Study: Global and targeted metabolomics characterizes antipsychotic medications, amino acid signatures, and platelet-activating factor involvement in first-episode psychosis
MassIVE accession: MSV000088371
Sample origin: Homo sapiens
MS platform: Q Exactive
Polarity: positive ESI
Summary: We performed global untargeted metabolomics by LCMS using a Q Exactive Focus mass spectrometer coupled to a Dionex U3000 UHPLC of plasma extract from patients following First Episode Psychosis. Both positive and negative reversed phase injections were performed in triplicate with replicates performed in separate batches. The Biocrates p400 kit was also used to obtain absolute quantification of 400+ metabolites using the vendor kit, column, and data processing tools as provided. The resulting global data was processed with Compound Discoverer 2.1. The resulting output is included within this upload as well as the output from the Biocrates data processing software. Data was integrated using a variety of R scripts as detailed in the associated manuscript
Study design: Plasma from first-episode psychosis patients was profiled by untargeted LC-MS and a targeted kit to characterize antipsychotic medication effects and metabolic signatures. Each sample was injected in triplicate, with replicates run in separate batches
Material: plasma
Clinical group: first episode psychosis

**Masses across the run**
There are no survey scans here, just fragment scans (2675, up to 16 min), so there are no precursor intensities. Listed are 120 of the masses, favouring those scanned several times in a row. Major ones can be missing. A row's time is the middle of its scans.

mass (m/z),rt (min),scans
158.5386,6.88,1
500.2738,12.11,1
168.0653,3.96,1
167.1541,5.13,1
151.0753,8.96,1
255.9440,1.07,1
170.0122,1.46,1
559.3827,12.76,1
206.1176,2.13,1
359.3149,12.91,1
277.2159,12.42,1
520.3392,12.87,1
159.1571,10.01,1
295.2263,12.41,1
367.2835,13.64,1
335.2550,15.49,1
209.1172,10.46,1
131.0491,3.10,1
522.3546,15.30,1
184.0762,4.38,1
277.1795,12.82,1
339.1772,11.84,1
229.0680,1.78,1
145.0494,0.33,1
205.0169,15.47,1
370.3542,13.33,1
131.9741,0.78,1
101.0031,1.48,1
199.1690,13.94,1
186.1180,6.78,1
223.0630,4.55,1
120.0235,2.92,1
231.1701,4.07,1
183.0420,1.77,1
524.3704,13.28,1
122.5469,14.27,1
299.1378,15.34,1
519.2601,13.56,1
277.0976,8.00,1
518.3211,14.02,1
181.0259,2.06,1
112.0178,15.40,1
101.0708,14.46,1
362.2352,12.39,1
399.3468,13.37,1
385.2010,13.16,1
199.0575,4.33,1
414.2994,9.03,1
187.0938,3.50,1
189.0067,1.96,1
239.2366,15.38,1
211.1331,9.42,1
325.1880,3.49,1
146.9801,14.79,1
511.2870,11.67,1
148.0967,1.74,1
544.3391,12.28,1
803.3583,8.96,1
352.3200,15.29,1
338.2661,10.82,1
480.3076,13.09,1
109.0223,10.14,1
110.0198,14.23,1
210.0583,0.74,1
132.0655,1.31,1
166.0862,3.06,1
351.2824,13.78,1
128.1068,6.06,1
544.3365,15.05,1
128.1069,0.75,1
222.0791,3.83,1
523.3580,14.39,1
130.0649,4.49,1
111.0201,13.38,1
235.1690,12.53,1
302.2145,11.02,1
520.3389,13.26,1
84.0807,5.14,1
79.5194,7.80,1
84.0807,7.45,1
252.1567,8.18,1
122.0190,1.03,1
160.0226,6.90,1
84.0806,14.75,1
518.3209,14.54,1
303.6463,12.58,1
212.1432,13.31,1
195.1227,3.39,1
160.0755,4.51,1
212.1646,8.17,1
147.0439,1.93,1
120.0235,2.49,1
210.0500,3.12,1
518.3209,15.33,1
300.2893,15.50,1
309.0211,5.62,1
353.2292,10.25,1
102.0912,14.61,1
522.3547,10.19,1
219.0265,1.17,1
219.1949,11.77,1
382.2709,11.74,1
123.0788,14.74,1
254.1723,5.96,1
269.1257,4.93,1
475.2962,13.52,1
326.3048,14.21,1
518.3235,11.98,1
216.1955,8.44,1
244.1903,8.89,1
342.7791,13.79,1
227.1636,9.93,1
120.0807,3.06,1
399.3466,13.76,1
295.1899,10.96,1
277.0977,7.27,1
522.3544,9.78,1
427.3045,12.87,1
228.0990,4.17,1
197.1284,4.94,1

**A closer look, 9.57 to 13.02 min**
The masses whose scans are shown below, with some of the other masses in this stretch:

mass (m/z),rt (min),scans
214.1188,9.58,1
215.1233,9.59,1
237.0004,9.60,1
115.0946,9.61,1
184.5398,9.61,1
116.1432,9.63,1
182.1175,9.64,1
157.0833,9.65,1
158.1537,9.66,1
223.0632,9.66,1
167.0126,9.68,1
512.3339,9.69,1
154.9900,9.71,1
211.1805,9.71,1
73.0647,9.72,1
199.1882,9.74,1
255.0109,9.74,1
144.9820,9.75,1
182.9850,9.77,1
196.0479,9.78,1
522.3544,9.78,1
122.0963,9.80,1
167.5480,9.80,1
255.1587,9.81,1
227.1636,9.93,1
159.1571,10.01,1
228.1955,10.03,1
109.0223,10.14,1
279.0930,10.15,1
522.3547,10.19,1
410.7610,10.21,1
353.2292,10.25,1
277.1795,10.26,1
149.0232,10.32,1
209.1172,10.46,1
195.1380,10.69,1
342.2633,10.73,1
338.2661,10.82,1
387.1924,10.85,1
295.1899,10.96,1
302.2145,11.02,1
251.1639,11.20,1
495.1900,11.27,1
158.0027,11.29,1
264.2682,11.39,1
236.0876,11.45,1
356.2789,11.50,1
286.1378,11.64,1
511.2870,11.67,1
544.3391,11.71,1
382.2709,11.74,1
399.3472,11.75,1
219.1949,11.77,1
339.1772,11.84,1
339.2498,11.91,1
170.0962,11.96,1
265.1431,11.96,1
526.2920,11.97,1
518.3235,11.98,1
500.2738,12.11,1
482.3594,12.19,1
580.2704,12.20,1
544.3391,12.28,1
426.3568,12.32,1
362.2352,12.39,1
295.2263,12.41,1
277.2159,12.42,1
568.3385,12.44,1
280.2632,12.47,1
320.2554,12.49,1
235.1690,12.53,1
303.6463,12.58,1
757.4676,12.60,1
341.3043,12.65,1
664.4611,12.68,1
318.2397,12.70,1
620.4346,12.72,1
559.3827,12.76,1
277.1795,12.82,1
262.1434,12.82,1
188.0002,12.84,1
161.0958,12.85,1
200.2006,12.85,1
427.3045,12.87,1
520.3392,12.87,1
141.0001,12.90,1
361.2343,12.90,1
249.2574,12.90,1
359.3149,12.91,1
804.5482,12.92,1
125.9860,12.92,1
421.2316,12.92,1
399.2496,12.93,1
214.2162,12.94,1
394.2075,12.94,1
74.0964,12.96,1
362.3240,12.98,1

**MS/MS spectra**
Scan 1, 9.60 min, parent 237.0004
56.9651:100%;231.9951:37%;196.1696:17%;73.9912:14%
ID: Probably not a sample metabolite as such: calcium adduct ion, CaC8H9N2O2S+. (p = 0.56)

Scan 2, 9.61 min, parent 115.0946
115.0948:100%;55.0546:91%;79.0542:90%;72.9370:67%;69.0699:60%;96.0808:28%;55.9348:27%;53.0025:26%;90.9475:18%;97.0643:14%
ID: [M+H]+ of C6H11NO; best candidate, uncertain: Caprolactam, OC1=NCCCCC1. The selected precursor is its M+1 isotope peak. (p = 0.67)

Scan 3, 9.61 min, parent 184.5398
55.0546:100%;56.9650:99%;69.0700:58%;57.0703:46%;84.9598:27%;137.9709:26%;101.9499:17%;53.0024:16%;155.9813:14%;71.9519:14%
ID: Reads as inorganic or metal-containing ion. This scan alone may not settle the call. (p = 0.78)

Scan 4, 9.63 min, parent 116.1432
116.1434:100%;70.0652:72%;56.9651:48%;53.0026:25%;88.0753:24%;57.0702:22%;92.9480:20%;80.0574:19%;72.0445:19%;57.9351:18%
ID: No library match. No formula scored well. Losses from the precursor: C3H9N to 57.0702. Fragments with one fitting formula: 57.0702 C4H9+.

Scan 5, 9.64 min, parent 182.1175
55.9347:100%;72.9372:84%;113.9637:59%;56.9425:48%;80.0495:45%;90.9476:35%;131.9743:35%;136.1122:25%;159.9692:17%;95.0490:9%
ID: Ion formula probably C10H16NO2+. The call may need more than this one scan. Some main peaks are unassigned, so the spectrum may be mixed.

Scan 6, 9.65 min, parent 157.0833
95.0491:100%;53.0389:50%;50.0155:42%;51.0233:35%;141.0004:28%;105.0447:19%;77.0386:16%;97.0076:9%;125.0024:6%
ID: Ion formula probably C6H14NaO3+. The call may need more than this one scan.

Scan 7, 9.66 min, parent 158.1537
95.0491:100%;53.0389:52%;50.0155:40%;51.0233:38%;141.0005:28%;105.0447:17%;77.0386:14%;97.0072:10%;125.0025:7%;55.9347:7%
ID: Ion formula probably C9H20NO+. The call may need more than this one scan. Some main peaks are unassigned, so the spectrum may be mixed.

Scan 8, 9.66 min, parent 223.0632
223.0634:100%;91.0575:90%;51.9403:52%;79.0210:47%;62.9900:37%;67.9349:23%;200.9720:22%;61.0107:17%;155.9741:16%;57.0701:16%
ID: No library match. No formula scored well. Losses from the precursor: C6H10O5 to 61.0107. Fragments with one fitting formula: 57.0701 C4H9+.

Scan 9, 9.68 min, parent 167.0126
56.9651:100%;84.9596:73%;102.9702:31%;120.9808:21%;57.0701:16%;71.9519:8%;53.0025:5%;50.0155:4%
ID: Reads as inorganic or metal-containing ion. (p = 0.80)

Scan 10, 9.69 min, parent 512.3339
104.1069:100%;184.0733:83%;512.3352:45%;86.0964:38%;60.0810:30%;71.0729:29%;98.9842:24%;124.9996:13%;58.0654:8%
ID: Tentatively the lipid LPC 16:0;O (C24H50NO8P, [M+H]+). (p = 0.81).
Peak assignments: 58.0654: C3H8N+ | 60.0810: C3H10N+ | 86.0964: C5H12N+ | 98.9842: H4O4P+ | 104.1069: C5H14NO+ | 124.9996: C2H6O4P+ | 184.0733: C5H15NO4P+ | 512.3352: C24H51NO8P+ precursor

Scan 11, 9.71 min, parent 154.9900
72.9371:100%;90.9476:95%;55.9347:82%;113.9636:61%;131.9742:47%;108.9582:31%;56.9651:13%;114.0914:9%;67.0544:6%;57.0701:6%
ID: Reads as inorganic or metal-containing ion. (p = 0.80)

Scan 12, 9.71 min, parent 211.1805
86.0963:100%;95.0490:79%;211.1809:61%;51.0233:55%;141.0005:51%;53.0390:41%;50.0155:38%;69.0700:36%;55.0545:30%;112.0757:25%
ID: [M+H]+ of C12H22N2O; best candidate, uncertain: N-cyclohexylpiperidine-1-carboxamide, O=C(NC1CCCCC1)N1CCCCC1. This scan alone may not settle the call. (p = 0.66).
Candidates for C12H22N2O [M+H]+, with the chance of each: N-cyclohexylpiperidine-1-carboxamide, O=C(NC1CCCCC1)N1CCCCC1 (0.66) | none of these (0.34)
Peak assignments: 50.0155: C4H2+• | 51.0233: C4H3+ (loss of C8H20N2O) | 53.0390: C4H5+ (loss of C8H18N2O) | 55.0545: C4H7+ (loss of C8H16N2O) | 69.0700: C5H9+ (loss of C7H14N2O) | 86.0963: C5H12N+ (loss of C7H11NO) | 95.0490: C6H7O+ (loss of C6H16N2) | 112.0757: C6H10NO+ (loss of C6H13N) | 211.1809: C12H23N2O+ precursor

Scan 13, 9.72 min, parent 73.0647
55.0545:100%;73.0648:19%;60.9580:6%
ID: Ion C4H9O+, likely [M+H]+ of C4H8O; structure open. (p = 0.97). Class: Organooxygen compounds.
Candidates for C4H8O [M+H]+, with the chance of each: 2-methylpropanal, CC(C)C=O (0.17) | 3-Buten-1-ol, C=CCCO (0.07) | Cyclobutanol, OC1CCC1 (0.06) | Butanone, CCC(C)=O (0.06) | none of these (0.64)
Peak assignments: 55.0545: C4H7+ (loss of H2O) | 73.0648: C4H9O+ precursor

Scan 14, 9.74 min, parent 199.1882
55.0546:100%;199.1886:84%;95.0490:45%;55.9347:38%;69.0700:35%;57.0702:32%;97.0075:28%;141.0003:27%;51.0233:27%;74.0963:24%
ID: Ion C12H24NO+, likely [M+H]+ of C12H23NO; structure open. The selected precursor is its M+1 isotope peak. (p = 0.92)

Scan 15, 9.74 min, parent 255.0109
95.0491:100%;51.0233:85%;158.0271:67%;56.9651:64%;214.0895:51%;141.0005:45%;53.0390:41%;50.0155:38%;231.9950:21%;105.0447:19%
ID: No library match. No formula scored well. Fragments with one fitting formula: 53.0390 C4H5+, 51.0233 C4H3+.

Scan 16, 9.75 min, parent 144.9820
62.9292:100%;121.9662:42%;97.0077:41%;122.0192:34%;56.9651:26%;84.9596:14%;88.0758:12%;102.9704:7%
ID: Reads as inorganic or metal-containing ion. This scan alone may not settle the call. (p = 0.78)

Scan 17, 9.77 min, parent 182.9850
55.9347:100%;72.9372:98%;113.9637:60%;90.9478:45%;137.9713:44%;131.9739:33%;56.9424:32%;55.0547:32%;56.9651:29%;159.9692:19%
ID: Reads as inorganic or metal-containing ion. (p = 0.80)

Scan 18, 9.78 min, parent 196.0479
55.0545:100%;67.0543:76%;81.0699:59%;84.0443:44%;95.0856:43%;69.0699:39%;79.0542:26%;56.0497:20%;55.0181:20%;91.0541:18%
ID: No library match. No formula scored well. Fragments with one fitting formula: 91.0541 C7H7+, 84.0443 C4H6NO+, 56.0497 C3H6N+, 55.0181 C3H3O+. Possible markers: 91.0541 (benzyl or tropylium), 84.0443 (glutamate or glutamine fragment).

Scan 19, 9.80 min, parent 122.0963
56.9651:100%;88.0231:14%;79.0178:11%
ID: Ion formula probably C8H12N+. Some main peaks are unassigned, so the spectrum may be mixed.

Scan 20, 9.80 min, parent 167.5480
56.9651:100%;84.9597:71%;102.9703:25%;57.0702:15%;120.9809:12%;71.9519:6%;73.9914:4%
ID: Reads as inorganic or metal-containing ion. (p = 0.80)

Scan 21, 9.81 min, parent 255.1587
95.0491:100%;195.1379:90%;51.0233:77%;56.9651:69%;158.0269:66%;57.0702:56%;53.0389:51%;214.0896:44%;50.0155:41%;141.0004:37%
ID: Ion C14H23O4+, likely [M+H]+ of C14H22O4; structure open. (p = 0.78).
Peak assignments: 50.0155: C4H2+• | 51.0233: C4H3+ | 53.0389: C4H5+ | 57.0702: C4H9+ (loss of C10H14O4) | 95.0491: C6H7O+ (loss of C8H16O3) | 195.1379: C12H19O2+ (loss of C2H4O2)

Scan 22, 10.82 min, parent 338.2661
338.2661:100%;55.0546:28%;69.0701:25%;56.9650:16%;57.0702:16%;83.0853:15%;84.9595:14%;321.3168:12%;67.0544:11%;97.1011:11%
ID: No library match. No formula scored well. Fragments with one fitting formula: 97.1011 C7H13+, 83.0853 C6H11+, 69.0701 C5H9+, 67.0544 C5H7+, 57.0702 C4H9+, 55.0546 C4H7+.

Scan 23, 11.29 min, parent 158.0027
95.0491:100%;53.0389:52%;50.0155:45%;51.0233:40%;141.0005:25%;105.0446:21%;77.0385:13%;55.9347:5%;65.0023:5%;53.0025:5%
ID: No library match. No formula scored well. Fragments with one fitting formula: 51.0233 C4H3+.

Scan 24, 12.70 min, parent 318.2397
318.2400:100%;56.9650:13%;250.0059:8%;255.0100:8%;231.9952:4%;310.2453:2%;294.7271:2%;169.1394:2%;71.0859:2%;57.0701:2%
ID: Composition C18H33NNaO2+; not identified further. Another ion of the same compound would help confirm this.

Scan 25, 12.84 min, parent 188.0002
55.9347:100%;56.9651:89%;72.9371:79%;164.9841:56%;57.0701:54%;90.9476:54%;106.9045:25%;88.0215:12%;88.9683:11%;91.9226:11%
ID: Reads as inorganic or metal-containing ion. (p = 0.80)

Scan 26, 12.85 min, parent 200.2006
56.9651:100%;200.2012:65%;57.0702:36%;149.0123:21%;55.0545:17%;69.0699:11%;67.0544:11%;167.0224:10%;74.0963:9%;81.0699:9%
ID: Composition C12H26NO+; not identified further.

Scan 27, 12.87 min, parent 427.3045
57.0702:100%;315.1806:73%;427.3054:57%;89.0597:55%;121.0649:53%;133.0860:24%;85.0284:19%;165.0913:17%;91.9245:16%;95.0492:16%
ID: Likely CC(C)(C)CC(C)(C)c1ccc(OCCOCCOCCOCCOCCO)cc1 (C24H42O6, [M+H]+). (p = 0.72). Class: Benzene and substituted derivatives.
Candidates for C24H42O6 [M+H]+, with the chance of each: CC(C)(C)CC(C)(C)c1ccc(OCCOCCOCCOCCOCCO)cc1 (0.72) | none of these (0.28)
Peak assignments: 57.0702: C4H9+ | 85.0284: C4H5O2+ | 95.0492: C6H7O+ | 121.0649: C8H9O+ | 165.0913: C10H13O2+ | 315.1806: C16H27O6+ (loss of C8H16) | 427.3054: C24H43O6+ precursor

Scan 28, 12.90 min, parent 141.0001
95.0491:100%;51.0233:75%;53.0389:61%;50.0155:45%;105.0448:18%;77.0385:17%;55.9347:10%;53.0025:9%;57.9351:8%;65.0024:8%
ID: Composition C6H5O2S+; not identified further. (p = 1.00). Class: Benzene and substituted derivatives.
Peak assignments: 50.0155: C4H2+• | 51.0233: C4H3+ (loss of C2H2O2S) | 53.0025: C3HO+ (loss of C3H4OS) | 53.0389: C4H5+ (loss of C2O2S) | 65.0024: C4HO+ (loss of C2H4OS) | 77.0385: C6H5+ (loss of O2S)

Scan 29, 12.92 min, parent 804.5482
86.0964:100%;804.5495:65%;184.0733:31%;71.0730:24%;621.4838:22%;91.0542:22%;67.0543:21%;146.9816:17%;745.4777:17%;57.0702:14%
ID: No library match. No formula scored well. Losses from the precursor: C3H9N to 745.4777. Fragments with one fitting formula: 91.0542 C7H7+, 86.0964 C5H12N+, 67.0543 C5H7+, 57.0702 C4H9+. Possible markers: 91.0542 (benzyl or tropylium).

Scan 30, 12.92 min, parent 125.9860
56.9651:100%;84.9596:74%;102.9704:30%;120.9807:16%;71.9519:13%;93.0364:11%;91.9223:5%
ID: Reads as inorganic or metal-containing ion. (p = 0.80)

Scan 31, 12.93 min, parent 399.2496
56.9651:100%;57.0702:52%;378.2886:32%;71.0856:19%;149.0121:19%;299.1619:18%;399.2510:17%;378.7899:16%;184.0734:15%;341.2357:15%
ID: Ion formula probably C18H40O7P+. This scan alone may not settle the call. Some main peaks are unassigned, so the spectrum may be mixed.

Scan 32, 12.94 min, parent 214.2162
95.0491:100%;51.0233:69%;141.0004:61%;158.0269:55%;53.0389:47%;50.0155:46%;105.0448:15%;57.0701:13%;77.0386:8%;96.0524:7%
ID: Ion formula probably C13H28NO+.

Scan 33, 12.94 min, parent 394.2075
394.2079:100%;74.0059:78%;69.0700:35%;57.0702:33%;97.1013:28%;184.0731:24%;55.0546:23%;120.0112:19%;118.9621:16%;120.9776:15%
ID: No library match. Candidate ion formulas, none certain: C18H36NO4S2+ 0.76. Top candidate: [M+H]+ of C18H35NO4S2. Under C18H36NO4S2+: peaks explained: 120.9776 C3H5OS2+, 120.0112 C3H6NO2S+, 118.9621 C3H3OS2+, 97.1013 C7H13+, 74.0059 C2H4NS+, 69.0700 C5H9+, 57.0702 C4H9+, 55.0546 C4H7+.

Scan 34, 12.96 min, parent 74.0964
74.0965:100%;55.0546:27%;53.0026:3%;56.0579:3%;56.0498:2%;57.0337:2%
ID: Ion formula probably C4H12N+.

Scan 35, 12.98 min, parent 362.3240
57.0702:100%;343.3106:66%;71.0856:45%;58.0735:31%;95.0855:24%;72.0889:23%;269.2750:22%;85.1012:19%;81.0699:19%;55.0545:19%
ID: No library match. No formula scored well. Fragments with one fitting formula: 95.0855 C7H11+, 85.1012 C6H13+, 81.0699 C6H9+, 71.0856 C5H11+, 57.0702 C4H9+, 55.0545 C4H7+.

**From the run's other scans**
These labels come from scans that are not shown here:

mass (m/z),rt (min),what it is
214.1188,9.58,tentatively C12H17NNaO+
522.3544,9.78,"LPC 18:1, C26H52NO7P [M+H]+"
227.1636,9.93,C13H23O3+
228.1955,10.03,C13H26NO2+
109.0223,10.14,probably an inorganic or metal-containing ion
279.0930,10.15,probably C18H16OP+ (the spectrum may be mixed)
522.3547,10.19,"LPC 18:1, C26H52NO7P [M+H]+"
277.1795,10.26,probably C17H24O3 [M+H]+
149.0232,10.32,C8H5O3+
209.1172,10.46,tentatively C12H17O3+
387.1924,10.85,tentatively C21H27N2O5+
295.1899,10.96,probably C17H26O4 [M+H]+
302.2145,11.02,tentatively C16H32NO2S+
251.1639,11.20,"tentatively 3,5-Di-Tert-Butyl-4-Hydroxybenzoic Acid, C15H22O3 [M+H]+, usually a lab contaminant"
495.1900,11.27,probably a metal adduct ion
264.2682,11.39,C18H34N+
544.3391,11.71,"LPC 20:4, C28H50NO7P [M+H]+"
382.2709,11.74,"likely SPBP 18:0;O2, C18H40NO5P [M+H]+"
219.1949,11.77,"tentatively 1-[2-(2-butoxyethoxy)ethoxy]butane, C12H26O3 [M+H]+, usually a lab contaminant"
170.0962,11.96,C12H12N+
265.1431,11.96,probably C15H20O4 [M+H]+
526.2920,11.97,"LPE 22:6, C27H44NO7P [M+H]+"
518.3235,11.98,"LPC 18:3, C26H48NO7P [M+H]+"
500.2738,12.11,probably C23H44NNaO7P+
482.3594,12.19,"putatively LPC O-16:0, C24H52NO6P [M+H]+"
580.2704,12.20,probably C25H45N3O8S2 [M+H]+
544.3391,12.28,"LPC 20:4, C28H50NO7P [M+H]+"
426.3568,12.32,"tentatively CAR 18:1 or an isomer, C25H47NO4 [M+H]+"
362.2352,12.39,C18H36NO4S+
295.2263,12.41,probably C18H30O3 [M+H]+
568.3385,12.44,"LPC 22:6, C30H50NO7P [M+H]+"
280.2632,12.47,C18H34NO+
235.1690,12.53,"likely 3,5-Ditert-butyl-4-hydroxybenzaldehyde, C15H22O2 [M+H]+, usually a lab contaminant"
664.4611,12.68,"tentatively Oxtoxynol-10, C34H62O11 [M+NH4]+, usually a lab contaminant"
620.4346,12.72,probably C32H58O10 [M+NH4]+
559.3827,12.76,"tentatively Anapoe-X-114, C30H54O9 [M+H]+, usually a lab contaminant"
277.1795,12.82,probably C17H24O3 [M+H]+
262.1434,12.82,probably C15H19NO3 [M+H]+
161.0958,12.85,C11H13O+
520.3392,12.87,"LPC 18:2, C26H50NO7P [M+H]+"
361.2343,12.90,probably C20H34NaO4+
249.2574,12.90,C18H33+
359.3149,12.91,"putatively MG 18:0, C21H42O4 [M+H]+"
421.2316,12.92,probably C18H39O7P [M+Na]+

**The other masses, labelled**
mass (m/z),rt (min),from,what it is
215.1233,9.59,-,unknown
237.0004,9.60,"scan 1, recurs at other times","probably a calcium adduct ion (perhaps background, or a peak's tail)"
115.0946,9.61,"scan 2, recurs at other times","perhaps an isotope peak of C6H12NO+ (perhaps background, or a peak's tail)"
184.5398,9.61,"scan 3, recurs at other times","probably an inorganic or metal-containing ion (perhaps background, or a peak's tail)"
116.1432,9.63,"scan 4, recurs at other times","unknown (perhaps background, or a peak's tail)"
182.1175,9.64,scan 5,tentatively C10H16NO2+ (the spectrum may be mixed)
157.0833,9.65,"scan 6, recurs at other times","tentatively C6H14NaO3+ (perhaps background, or a peak's tail)"
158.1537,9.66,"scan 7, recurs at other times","tentatively C9H20NO+ (the spectrum may be mixed) (perhaps background, or a peak's tail)"
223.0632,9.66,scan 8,unknown
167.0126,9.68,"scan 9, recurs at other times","probably an inorganic or metal-containing ion (perhaps background, or a peak's tail)"
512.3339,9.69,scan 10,"tentatively LPC 16:0;O, C24H50NO8P [M+H]+"
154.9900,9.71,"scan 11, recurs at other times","probably an inorganic or metal-containing ion (perhaps background, or a peak's tail)"
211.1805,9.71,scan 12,"tentatively N-cyclohexylpiperidine-1-carboxamide, C12H22N2O [M+H]+, usually a lab contaminant"
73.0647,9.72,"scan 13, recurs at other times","probably C4H8O [M+H]+ (perhaps background, or a peak's tail)"
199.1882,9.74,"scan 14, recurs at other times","perhaps an isotope peak of C12H24NO+ (perhaps background, or a peak's tail)"
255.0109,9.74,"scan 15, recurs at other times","unknown (perhaps background, or a peak's tail)"
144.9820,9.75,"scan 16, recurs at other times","probably an inorganic or metal-containing ion (perhaps background, or a peak's tail)"
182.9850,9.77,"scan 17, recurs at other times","probably an inorganic or metal-containing ion (perhaps background, or a peak's tail)"
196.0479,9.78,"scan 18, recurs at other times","unknown (perhaps background, or a peak's tail)"
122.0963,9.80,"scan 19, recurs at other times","tentatively C8H12N+ (the spectrum may be mixed) (perhaps background, or a peak's tail)"
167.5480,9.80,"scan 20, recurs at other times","probably an inorganic or metal-containing ion (perhaps background, or a peak's tail)"
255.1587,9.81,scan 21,probably C14H22O4 [M+H]+
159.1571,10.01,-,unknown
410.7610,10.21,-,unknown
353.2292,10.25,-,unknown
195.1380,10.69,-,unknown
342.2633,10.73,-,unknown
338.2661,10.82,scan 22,unknown
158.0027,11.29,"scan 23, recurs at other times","unknown (perhaps background, or a peak's tail)"
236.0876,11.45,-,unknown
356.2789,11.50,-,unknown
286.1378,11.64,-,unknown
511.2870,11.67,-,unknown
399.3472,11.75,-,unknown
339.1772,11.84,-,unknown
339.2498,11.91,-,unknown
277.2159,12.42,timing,probably [M+H-H2O]+ of the molecule that gives 295.2263 (C18H30O3)
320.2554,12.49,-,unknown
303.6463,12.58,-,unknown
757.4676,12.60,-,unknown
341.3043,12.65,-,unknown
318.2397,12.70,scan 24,probably C18H33NNaO2+
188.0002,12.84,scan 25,probably an inorganic or metal-containing ion
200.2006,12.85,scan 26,probably C12H26NO+
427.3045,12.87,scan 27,"likely CC(C)(C)CC(C)(C)c1ccc(OCCOCCOCCOCCOCCO)cc1, C24H42O6 [M+H]+, usually a lab contaminant"
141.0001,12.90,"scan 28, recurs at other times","C6H5O2S+ (perhaps background, or a peak's tail)"
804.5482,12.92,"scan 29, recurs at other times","unknown (perhaps background, or a peak's tail)"
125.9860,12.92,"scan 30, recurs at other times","probably an inorganic or metal-containing ion (perhaps background, or a peak's tail)"
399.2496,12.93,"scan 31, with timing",probably [M+H]+ of the molecule that gives 421.2316 (C18H39O7P)
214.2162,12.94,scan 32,tentatively C13H28NO+
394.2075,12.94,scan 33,unknown
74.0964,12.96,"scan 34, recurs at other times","tentatively C4H12N+ (perhaps background, or a peak's tail)"
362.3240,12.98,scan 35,unknown

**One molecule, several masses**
- At 12.41 min, 2 masses probably come from one molecule, C18H30O3: 295.2263 [M+H]+ and 277.2159 [M+H-H2O]+.
- At 12.92 min, 2 masses probably come from one molecule, C18H39O7P: 421.2316 [M+Na]+ and 399.2496 [M+H]+.